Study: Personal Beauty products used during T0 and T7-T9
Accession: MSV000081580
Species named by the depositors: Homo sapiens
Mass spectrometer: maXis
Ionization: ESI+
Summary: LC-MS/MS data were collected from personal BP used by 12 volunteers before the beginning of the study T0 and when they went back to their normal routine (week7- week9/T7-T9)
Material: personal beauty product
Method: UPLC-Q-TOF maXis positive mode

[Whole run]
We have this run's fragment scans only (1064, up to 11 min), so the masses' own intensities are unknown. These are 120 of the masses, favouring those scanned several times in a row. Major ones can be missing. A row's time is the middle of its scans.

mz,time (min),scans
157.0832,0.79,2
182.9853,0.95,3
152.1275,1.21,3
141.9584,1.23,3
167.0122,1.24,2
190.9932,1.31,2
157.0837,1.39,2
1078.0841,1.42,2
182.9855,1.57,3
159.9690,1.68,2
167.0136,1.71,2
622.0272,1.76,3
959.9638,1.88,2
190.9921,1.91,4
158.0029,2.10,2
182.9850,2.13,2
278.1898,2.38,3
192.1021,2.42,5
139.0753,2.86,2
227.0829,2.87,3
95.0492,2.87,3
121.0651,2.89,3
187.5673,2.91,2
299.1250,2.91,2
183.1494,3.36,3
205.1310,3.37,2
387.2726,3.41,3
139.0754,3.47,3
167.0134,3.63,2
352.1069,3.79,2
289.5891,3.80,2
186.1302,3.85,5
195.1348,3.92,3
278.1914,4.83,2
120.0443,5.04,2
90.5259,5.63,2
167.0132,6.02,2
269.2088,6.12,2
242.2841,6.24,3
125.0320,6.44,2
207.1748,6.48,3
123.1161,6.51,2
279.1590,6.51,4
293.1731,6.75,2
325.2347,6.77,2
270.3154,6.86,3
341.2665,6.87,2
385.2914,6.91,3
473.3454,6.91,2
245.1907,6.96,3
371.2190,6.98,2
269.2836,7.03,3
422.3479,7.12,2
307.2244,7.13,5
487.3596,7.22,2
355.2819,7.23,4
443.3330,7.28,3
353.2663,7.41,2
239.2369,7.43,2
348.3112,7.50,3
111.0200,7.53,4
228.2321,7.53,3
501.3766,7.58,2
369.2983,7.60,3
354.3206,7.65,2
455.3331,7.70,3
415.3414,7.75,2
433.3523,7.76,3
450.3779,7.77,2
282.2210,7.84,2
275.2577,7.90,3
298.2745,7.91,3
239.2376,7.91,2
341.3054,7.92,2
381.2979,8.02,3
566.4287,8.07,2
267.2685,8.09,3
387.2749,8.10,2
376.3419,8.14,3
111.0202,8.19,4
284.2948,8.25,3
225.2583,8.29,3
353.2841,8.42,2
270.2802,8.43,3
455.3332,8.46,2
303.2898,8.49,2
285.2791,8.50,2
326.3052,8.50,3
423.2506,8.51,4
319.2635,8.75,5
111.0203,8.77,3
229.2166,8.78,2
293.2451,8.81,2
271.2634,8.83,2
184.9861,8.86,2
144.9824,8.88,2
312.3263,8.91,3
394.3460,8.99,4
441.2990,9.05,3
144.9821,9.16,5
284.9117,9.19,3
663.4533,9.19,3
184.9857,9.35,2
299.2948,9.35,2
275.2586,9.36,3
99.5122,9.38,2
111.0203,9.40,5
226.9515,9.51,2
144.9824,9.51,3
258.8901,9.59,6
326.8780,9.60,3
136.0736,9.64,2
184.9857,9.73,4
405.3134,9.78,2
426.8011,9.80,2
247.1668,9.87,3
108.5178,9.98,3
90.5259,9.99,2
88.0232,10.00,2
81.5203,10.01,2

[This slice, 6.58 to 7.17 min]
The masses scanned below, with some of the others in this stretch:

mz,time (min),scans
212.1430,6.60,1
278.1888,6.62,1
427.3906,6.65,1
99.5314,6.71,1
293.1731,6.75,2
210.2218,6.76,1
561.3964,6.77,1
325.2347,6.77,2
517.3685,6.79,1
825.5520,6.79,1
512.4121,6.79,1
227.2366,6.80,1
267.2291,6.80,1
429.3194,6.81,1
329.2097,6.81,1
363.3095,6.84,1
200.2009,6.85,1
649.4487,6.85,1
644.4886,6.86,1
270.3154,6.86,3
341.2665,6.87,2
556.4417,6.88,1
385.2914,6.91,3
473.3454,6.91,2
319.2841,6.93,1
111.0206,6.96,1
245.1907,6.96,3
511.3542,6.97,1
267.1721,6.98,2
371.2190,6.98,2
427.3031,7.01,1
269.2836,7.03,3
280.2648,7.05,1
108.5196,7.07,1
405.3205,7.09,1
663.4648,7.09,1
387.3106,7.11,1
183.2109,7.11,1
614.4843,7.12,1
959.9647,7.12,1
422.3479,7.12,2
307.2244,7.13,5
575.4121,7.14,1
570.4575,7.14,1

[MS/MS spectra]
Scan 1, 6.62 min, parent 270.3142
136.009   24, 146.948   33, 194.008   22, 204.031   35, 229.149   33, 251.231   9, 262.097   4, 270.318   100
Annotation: Best ion formula, uncertain: C18H40N+. This scan alone may not settle the call. Some main peaks are unassigned, so the spectrum may be mixed.

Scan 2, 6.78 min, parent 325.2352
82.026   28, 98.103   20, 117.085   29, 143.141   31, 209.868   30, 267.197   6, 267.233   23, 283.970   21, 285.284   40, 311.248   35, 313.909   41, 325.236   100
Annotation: Ion formula C17H34NaO4+; adduct and structure open. Another ion of the same compound would help confirm this.

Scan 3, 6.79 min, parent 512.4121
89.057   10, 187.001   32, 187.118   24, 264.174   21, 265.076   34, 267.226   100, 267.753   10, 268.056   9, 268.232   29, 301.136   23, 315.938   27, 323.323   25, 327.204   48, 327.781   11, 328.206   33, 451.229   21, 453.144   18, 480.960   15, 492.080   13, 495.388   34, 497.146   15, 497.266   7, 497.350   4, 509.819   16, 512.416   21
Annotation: Best ion formula, uncertain: C26H58NO8+. This scan alone may not settle the call. Some main peaks are unassigned, so the spectrum may be mixed.

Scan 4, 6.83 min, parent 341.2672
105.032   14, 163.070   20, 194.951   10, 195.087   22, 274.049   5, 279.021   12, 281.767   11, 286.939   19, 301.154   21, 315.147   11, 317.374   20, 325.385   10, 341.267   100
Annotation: Best ion formula, uncertain: C18H38NaO4+. Another ion of the same compound would help confirm this.

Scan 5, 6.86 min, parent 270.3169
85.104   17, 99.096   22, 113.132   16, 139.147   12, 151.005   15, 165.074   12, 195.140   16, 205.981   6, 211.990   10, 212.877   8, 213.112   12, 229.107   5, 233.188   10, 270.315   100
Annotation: Best ion formula, uncertain: C18H40N+. This scan alone may not settle the call.

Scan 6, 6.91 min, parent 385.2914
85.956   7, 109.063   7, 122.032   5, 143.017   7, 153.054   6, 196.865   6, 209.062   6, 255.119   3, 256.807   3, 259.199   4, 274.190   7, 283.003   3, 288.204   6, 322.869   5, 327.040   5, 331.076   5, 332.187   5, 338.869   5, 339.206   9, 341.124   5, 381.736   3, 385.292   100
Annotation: Best ion formula, uncertain: C22H41O5+. This scan alone may not settle the call.

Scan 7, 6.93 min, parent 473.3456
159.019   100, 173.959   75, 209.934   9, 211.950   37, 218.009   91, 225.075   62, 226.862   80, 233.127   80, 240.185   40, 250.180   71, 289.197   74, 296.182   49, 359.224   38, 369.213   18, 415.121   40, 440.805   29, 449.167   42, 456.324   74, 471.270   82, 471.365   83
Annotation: Ion formula C24H50NaO7+; adduct and structure open. Another ion of the same compound would help confirm this. Some main peaks are unassigned, so the spectrum may be mixed.

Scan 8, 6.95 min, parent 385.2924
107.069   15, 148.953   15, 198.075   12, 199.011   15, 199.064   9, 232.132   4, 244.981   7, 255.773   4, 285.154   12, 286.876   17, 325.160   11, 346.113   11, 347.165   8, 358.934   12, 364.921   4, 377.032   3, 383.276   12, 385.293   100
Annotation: Best ion formula, uncertain: C22H41O5+. This scan alone may not settle the call.

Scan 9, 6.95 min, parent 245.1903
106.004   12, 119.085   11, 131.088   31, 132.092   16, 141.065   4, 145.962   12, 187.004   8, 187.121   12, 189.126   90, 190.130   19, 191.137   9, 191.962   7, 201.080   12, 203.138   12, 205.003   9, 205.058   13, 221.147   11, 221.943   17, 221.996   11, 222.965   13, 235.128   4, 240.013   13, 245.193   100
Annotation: Losses from the precursor: C4H8 to 189.126.

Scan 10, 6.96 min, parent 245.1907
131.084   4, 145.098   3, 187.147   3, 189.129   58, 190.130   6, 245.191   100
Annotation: Losses from the precursor: C4H8 to 189.129. Likely formula C17H24O ([M+H]+, ion C17H25O+). Estimated probability 0.84.
Chance of each structure for C17H24O [M+H]+:
- Phantolide, CC(=O)c1cc2c(cc1C)C(C)(C)C(C)C2(C)C (0.18)
- Celestolide, CC(=O)c1cc(C(C)(C)C)cc2c1CCC2(C)C (0.10)
- 1-(1-ethyl-1,3,3,6-tetramethyl-2H-inden-5-yl)ethanone, CCC1(C)CC(C)(C)c2cc(C(C)=O)c(C)cc21 (0.03)
- not listed (0.69)

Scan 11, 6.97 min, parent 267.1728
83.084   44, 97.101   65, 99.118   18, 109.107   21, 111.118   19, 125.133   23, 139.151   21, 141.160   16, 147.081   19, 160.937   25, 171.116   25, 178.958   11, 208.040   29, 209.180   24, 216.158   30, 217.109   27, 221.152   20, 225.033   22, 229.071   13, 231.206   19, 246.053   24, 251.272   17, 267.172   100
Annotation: Comes out with scan 10, and together they fit one molecule, C17H24O, as [M+H]+ there and [M+Na]+ here. So this ion is probably C17H24NaO+.

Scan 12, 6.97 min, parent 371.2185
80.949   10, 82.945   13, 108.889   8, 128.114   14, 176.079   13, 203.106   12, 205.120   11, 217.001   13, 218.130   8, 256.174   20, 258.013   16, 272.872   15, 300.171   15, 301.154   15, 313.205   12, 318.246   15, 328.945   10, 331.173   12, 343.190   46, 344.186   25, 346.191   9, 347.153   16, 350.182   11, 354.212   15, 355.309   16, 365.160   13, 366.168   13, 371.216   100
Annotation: Best ion formula, uncertain: C21H32NaO4+. Another ion of the same compound would help confirm this.

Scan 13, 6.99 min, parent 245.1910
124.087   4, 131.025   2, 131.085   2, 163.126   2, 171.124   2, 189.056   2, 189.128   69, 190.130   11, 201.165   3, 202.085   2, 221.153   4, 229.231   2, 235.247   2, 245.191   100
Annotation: Losses from the precursor: C4H8 to 189.128. Likely formula C17H24O ([M+H]+, ion C17H25O+). Estimated probability 0.84.
Chance of each structure for C17H24O [M+H]+:
- Phantolide, CC(=O)c1cc2c(cc1C)C(C)(C)C(C)C2(C)C (0.19)
- Celestolide, CC(=O)c1cc(C(C)(C)C)cc2c1CCC2(C)C (0.08)
- not listed (0.73)

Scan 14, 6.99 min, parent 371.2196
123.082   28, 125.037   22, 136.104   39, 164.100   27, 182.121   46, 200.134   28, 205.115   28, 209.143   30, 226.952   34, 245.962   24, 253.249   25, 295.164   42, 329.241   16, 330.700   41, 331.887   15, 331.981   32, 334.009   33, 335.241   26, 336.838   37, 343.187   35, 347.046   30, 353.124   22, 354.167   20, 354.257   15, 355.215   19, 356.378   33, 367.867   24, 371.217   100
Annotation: Losses from the precursor: C2H4 to 343.187. Best ion formula, uncertain: C21H32NaO4+. Another ion of the same compound would help confirm this. Some main peaks are unassigned, so the spectrum may be mixed.

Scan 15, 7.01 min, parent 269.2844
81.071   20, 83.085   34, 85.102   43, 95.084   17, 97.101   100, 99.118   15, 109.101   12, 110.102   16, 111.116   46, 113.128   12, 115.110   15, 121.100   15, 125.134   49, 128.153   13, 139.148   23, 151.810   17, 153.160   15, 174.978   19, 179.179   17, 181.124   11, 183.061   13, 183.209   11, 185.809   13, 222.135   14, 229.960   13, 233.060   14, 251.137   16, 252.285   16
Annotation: Ion formula C18H37O+; adduct and structure open. Estimated probability 0.99.

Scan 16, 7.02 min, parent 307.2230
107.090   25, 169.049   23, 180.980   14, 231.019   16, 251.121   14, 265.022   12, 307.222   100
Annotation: Best ion formula, uncertain: C17H32NaO3+. Another ion of the same compound would help confirm this.

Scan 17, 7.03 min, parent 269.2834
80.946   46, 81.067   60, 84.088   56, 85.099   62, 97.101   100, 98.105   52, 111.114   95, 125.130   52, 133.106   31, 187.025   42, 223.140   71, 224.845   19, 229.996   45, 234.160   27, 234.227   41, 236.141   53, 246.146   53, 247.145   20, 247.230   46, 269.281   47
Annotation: Ion formula C18H37O+; adduct and structure open. Some main peaks are unassigned, so the spectrum may be mixed.

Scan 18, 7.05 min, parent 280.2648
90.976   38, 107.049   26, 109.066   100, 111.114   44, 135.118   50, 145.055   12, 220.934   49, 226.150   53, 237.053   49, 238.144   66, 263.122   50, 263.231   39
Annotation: Best ion formula, uncertain: C18H34NO+. This scan alone may not settle the call. Some main peaks are unassigned, so the spectrum may be mixed.

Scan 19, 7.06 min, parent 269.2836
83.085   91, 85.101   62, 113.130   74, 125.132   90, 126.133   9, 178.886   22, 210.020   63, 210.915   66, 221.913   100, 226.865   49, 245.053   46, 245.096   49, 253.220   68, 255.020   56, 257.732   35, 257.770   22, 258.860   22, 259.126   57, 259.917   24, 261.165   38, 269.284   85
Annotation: Ion formula C18H37O+; adduct and structure open. This scan alone may not settle the call. Some main peaks are unassigned, so the spectrum may be mixed.

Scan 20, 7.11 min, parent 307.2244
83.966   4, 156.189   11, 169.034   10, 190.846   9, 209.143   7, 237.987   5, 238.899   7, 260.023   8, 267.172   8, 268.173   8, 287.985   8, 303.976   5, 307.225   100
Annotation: Ion formula C17H32NaO3+; adduct and structure open. Another ion of the same compound would help confirm this.

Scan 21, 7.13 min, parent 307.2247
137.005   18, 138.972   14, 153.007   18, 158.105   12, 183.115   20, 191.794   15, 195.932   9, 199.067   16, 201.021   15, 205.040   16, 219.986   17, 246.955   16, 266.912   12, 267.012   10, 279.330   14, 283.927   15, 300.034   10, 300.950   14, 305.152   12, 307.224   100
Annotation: Ion formula C17H32NaO3+; adduct and structure open. Another ion of the same compound would help confirm this. Some main peaks are unassigned, so the spectrum may be mixed.

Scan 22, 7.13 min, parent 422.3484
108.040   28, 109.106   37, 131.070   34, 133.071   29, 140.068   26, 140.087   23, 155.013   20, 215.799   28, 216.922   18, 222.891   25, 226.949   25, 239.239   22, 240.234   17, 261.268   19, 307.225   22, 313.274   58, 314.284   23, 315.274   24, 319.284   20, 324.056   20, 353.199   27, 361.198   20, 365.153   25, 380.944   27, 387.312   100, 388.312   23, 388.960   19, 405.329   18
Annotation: Losses from the precursor: H2O + NH3 to 387.312. Best ion formula, uncertain: C22H48NO6+. This scan alone may not settle the call. Some main peaks are unassigned, so the spectrum may be mixed.

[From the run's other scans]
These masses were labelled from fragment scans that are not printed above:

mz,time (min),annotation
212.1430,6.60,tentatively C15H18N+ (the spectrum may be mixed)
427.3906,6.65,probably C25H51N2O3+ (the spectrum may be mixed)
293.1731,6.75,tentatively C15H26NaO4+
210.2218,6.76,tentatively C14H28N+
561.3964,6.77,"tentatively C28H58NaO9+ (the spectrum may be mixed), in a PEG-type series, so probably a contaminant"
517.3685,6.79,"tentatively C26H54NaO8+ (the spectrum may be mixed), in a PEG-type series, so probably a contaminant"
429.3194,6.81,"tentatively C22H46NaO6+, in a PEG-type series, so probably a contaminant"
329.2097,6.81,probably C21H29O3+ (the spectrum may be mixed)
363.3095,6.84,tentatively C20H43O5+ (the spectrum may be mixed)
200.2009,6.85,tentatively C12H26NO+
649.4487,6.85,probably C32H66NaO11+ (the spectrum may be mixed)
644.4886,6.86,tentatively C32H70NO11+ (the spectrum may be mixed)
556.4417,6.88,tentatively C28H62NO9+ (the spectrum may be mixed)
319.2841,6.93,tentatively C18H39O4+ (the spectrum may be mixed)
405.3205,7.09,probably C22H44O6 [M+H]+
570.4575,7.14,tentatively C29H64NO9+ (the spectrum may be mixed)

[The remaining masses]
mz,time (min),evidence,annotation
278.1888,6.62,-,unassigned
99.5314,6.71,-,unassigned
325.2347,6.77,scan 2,probably C17H34NaO4+
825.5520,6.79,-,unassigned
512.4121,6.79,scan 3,tentatively C26H58NO8+ (the spectrum may be mixed)
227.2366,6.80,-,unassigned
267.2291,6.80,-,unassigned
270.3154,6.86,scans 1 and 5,tentatively C18H40N+ (the spectrum may be mixed)
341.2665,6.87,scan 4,"tentatively C18H38NaO4+, in a PEG-type series, so probably a contaminant"
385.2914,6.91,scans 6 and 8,"tentatively C22H41O5+, in a PEG-type series, so probably a contaminant"
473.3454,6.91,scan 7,"probably C24H50NaO7+ (the spectrum may be mixed), in a PEG-type series, so probably a contaminant"
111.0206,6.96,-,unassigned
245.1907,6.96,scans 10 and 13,probably C17H24O [M+H]+
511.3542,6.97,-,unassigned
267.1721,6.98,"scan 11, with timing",probably [M+Na]+ of the molecule that gives 245.1907 (C17H24O)
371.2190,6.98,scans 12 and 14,tentatively C21H32NaO4+
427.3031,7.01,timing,probably [M+Na]+ of the molecule that gives 405.3205 (C22H44O6)
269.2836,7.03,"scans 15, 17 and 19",C18H37O+
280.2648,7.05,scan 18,tentatively C18H34NO+ (the spectrum may be mixed)
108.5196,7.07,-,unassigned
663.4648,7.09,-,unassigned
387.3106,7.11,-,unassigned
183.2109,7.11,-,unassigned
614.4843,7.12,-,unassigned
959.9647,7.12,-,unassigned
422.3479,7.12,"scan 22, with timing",probably [M+NH4]+ of the molecule that gives 405.3205 (C22H44O6)
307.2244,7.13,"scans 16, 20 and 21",tentatively C17H32NaO3+
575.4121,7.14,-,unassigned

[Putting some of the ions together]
- At 6.96 min, 2 masses probably come from one molecule, C17H24O: 245.1907 [M+H]+ and 267.1721 [M+Na]+.
- At 7.09 min, 3 masses probably come from one molecule, C22H44O6: 405.3205 [M+H]+, 427.3031 [M+Na]+ and 422.3479 [M+NH4]+.